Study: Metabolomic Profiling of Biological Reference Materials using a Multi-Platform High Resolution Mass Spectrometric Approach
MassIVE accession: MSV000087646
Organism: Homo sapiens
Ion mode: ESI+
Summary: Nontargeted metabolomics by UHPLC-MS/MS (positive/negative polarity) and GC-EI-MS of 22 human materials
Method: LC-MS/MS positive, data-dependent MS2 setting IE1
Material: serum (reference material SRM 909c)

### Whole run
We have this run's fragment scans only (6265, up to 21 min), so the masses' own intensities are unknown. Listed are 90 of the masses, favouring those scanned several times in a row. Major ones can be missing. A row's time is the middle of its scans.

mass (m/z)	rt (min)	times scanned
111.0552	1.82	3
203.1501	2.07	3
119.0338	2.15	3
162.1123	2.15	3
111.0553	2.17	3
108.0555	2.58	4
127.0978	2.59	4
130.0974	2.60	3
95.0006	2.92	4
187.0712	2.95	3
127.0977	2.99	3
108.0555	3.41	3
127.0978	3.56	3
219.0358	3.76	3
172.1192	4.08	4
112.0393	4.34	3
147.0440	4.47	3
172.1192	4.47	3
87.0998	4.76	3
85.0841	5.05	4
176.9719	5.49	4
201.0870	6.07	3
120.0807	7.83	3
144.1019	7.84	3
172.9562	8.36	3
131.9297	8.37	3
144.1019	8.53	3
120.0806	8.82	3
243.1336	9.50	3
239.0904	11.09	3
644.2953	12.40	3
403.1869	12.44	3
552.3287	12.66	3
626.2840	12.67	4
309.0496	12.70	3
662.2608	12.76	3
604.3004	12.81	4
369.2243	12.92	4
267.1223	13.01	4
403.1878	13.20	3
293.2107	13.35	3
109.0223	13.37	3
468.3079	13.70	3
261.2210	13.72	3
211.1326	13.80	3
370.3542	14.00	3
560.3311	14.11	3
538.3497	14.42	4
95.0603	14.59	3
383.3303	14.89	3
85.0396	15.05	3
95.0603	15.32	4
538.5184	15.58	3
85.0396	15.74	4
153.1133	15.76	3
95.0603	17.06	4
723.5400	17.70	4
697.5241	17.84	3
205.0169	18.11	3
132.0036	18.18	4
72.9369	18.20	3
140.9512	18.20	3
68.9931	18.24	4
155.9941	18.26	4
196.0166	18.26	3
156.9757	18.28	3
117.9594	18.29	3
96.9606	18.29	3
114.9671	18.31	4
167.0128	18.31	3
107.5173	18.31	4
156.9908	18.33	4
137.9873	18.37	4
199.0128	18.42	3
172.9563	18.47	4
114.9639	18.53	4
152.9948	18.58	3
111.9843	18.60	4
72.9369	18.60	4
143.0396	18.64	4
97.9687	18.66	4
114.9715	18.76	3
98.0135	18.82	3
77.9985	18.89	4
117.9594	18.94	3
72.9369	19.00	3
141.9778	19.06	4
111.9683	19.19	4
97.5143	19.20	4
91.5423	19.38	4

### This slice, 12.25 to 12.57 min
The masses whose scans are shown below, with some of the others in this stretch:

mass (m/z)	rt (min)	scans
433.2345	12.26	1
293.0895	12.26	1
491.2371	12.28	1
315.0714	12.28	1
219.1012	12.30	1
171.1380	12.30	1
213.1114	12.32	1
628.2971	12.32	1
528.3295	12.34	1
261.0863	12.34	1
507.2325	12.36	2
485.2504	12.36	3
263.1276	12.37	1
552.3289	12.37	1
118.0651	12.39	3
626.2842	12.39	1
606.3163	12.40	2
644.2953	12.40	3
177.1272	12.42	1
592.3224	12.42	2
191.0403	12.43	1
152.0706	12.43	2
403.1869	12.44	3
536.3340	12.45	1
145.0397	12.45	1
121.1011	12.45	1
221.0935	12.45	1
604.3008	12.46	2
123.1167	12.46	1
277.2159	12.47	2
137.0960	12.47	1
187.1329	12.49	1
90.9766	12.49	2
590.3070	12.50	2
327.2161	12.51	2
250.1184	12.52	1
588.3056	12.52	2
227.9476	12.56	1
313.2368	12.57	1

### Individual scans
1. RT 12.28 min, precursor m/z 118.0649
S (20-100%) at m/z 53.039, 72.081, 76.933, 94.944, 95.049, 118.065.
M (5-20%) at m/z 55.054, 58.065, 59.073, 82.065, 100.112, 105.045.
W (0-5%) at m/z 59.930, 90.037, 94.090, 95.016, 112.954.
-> Ion formula C8H8N+; adduct and structure open.

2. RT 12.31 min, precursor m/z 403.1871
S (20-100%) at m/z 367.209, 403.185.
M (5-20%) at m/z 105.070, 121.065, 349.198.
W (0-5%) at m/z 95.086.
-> Fragments with one fitting formula: 121.065 C8H9O+, 105.070 C8H9+.

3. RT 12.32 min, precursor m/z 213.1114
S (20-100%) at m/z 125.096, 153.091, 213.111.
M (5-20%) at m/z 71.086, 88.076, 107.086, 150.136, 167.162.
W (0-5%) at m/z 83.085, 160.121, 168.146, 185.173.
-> Neutral losses: C2H4O2 to 153.091. Fragments with one fitting formula: 125.096 C8H13O+, 107.086 C8H11+, 88.076 C4H10NO+, 71.086 C5H11+.

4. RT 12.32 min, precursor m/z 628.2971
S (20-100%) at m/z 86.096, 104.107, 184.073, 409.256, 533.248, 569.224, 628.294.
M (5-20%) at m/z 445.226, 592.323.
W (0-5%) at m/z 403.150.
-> Neutral losses: C3H9N to 569.224. Fragments with one fitting formula: 104.107 C5H14NO+, 86.096 C5H12N+. Commonly read as 104.107 (choline), though other structures fit.

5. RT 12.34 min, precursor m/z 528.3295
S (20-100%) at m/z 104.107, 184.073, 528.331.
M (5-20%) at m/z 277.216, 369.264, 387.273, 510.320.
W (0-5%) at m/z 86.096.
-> A weak lead: LPC 16:0;O2, C24H50NO9P, [M+H]+.
Peak formulas, by exact mass:
  86.096 = C5H12N+
  104.107 = C5H14NO+
  184.073 = C5H15NO4P+
  277.216 = C18H29O2+
  369.264 = C21H37O5+
  387.273 = C21H39O6+
  510.320 = C24H49NO8P+ loss of H2O
  528.331 = precursor

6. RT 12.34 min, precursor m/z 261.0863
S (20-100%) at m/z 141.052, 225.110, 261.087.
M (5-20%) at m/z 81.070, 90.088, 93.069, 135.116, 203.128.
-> Tentative composition C10H19ClNaO4+.
Peak formulas, by exact mass:
  81.070 = C6H9+
  93.069 = C7H9+
  135.116 = C10H15+
  141.052 = C5H10NaO3+
  203.128 = C10H19O4+ loss of ClNa
  225.110 = C10H18NaO4+ loss of HCl
  261.087 = precursor

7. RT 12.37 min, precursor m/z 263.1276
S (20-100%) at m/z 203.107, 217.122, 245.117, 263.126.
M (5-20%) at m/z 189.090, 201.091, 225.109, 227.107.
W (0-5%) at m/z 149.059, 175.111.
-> C15H19O4+; most likely C15H18O4 as [M+H]+. No structure assigned.
Candidates for C15H18O4 [M+H]+, with the chance of each:
  CC(=CCC1=CC(=O)C(C)=C(C)C1=O)CCC(=O)O, p=0.09
  Cc1c(O)cc(C=CC2(C)CCC(=O)O2)c(O)c1C, p=0.08
  other, p=0.83
Peak formulas, by exact mass:
  149.059 = C9H9O2+
  175.111 = C12H15O+ loss of C3H4O3
  189.090 = C12H13O2+ loss of C3H6O2
  201.091 = C13H13O2+ loss of C2H6O2
  203.107 = C13H15O2+ loss of C2H4O2
  217.122 = C14H17O2+ loss of CH2O2
  227.107 = C15H15O2+ loss of 2 H2O
  245.117 = C15H17O3+ loss of H2O
  263.126 = precursor

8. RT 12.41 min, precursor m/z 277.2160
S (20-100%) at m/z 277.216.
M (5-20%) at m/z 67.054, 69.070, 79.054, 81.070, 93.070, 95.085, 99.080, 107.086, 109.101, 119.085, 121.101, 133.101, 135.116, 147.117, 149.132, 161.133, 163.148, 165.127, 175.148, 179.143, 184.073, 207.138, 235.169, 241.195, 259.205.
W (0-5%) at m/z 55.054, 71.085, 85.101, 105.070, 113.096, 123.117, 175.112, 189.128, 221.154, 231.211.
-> [M+H]+ of C18H28O2. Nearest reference: FA 18:4; the fit is partial.
Peak formulas, by exact mass:
  55.054 = C4H7+
  67.054 = C5H7+
  69.070 = C5H9+
  71.085 = C5H11+
  79.054 = C6H7+
  81.070 = C6H9+
  93.070 = C7H9+
  95.085 = C7H11+
  99.080 = C6H11O+
  105.070 = C8H9+
  107.086 = C8H11+
  109.101 = C8H13+
  119.085 = C9H11+
  121.101 = C9H13+
  123.117 = C9H15+
  133.101 = C10H13+
  135.116 = C10H15+
  147.117 = C11H15+
  149.132 = C11H17+
  161.133 = C12H17+
  163.148 = C12H19+
  165.127 = C11H17O+
  175.148 = C13H19+
  189.128 = C13H17O+ loss of C5H12O
  207.138 = C13H19O2+ loss of C5H10
  221.154 = C14H21O2+ loss of C4H8
  259.205 = C18H27O+ loss of H2O
  277.216 = precursor

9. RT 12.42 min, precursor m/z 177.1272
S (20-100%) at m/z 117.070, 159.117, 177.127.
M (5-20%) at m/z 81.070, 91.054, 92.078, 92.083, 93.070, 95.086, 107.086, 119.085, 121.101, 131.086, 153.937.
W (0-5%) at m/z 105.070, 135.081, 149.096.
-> Ion formula C12H17O+; adduct and structure open.
Peak formulas, by exact mass:
  81.070 = C6H9+ loss of C6H8O
  91.054 = C7H7+ loss of C5H10O
  93.070 = C7H9+ loss of C5H8O
  95.086 = C7H11+ loss of C5H6O
  105.070 = C8H9+ loss of C4H8O
  107.086 = C8H11+ loss of C4H6O
  117.070 = C9H9+ loss of C3H8O
  119.085 = C9H11+ loss of C3H6O
  121.101 = C9H13+ loss of C3H4O
  131.086 = C10H11+ loss of C2H6O
  135.081 = C9H11O+ loss of C3H6
  149.096 = C10H13O+ loss of C2H4
  159.117 = C12H15+ loss of H2O
  177.127 = precursor

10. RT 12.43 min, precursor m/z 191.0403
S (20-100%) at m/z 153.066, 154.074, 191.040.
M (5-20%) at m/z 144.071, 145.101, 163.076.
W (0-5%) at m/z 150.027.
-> No annotation.

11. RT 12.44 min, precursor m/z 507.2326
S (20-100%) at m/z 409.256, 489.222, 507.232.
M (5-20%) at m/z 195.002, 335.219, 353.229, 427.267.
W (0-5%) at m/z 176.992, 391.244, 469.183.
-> Tentative composition C25H35N2O9+. This ion alone may not settle the call.

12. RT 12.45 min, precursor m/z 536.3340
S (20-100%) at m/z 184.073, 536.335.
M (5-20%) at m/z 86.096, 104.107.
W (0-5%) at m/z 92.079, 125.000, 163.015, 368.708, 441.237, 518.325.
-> C26H51NO8P+; most likely C26H50NO8P as [M+H]+. No structure assigned.
Peak formulas, by exact mass:
  86.096 = C5H12N+
  104.107 = C5H14NO+
  125.000 = C2H6O4P+
  163.015 = C5H8O4P+
  184.073 = C5H15NO4P+
  518.325 = C26H49NO7P+ loss of H2O
  536.335 = precursor

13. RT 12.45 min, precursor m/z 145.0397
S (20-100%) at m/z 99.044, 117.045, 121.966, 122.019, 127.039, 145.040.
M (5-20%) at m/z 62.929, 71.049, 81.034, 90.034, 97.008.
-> Neutral losses: CO to 117.045. Fragments with one fitting formula: 117.045 C7H5N2+, 90.034 C6H4N+, 81.034 C5H5O+, 71.049 C4H7O+.

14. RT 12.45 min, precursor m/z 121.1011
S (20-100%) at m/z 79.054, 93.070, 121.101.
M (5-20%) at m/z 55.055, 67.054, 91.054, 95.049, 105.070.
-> Ion formula C9H13+; adduct and structure open.
Peak formulas, by exact mass:
  55.055 = C4H7+ loss of C5H6
  67.054 = C5H7+ loss of C4H6
  79.054 = C6H7+ loss of C3H6
  91.054 = C7H7+ loss of C2H6
  93.070 = C7H9+ loss of C2H4
  105.070 = C8H9+ loss of CH4
  121.101 = precursor

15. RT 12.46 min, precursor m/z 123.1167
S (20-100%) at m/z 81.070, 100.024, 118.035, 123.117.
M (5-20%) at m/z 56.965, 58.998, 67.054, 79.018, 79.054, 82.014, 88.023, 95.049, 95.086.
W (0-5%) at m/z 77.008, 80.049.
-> Tentative composition C9H15+.

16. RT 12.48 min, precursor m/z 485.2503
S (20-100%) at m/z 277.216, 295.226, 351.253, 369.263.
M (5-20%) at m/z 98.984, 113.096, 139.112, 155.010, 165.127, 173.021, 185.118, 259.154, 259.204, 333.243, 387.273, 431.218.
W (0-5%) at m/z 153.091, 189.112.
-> Tentative composition C26H38NaO7+. This ion alone may not settle the call.
Peak formulas, by exact mass:
  113.096 = C7H13O+
  139.112 = C9H15O+
  153.091 = C9H13O2+
  165.127 = C11H17O+
  173.021 = C8H6NaO3+
  185.118 = C10H17O3+
  189.112 = C9H17O4+
  259.154 = C13H23O5+
  259.204 = C16H28NaO+
  277.216 = C18H29O2+
  295.226 = C18H31O3+
  333.243 = C21H33O3+
  351.253 = C21H35O4+

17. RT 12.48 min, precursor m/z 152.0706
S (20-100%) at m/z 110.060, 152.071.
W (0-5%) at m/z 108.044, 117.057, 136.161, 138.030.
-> C8H10NO2+; most likely C8H9NO2 as [M+H]+. No structure assigned.
Candidates for C8H9NO2 [M+H]+, with the chance of each:
  Acetaminophen, CC(=O)Nc1ccc(O)cc1, p=0.21
  other, p=0.79
Peak formulas, by exact mass:
  108.044 = C6H6NO+ loss of C2H4O
  110.060 = C6H8NO+ loss of C2H2O
  152.071 = precursor

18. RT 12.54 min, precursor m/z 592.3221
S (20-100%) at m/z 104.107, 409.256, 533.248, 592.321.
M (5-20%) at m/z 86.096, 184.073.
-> Tentative composition C26H52NNaO10P+.
Peak formulas, by exact mass:
  86.096 = C5H12N+
  104.107 = C5H14NO+
  409.256 = C21H38NaO6+
  533.248 = C23H43NaO10P+ loss of C3H9N
  592.321 = precursor

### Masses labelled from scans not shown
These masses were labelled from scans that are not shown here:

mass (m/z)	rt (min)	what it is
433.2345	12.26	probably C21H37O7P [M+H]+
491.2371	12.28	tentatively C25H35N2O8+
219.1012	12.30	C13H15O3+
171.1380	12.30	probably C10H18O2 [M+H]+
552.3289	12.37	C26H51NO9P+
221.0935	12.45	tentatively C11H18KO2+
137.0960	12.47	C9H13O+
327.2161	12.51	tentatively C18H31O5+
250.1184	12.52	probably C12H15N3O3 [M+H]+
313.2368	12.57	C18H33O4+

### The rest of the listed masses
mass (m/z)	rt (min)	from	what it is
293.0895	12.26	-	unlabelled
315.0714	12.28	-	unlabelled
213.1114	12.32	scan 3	unlabelled
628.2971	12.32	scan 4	unlabelled
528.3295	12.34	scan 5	tentatively LPC 16:0;O2, C24H50NO9P [M+H]+
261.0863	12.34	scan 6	tentatively C10H19ClNaO4+
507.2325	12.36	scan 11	tentatively C25H35N2O9+
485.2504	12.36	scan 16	tentatively C26H38NaO7+
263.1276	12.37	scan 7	probably C15H18O4 [M+H]+
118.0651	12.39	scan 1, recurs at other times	probably C8H8N+ (perhaps background, or a peak's tail)
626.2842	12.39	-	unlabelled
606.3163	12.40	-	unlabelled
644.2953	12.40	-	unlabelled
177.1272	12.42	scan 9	C12H17O+
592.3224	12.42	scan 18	tentatively C26H52NNaO10P+
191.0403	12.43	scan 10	unlabelled
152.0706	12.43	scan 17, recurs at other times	probably C8H9NO2 [M+H]+ (perhaps background, or a peak's tail)
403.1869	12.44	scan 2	unlabelled
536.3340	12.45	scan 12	probably C26H50NO8P [M+H]+
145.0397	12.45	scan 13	unlabelled
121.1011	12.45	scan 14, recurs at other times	C9H13+ (perhaps background, or a peak's tail)
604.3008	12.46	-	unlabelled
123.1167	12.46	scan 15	tentatively C9H15+
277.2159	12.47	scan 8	tentatively FA 18:4 or an isomer, C18H28O2 [M+H]+
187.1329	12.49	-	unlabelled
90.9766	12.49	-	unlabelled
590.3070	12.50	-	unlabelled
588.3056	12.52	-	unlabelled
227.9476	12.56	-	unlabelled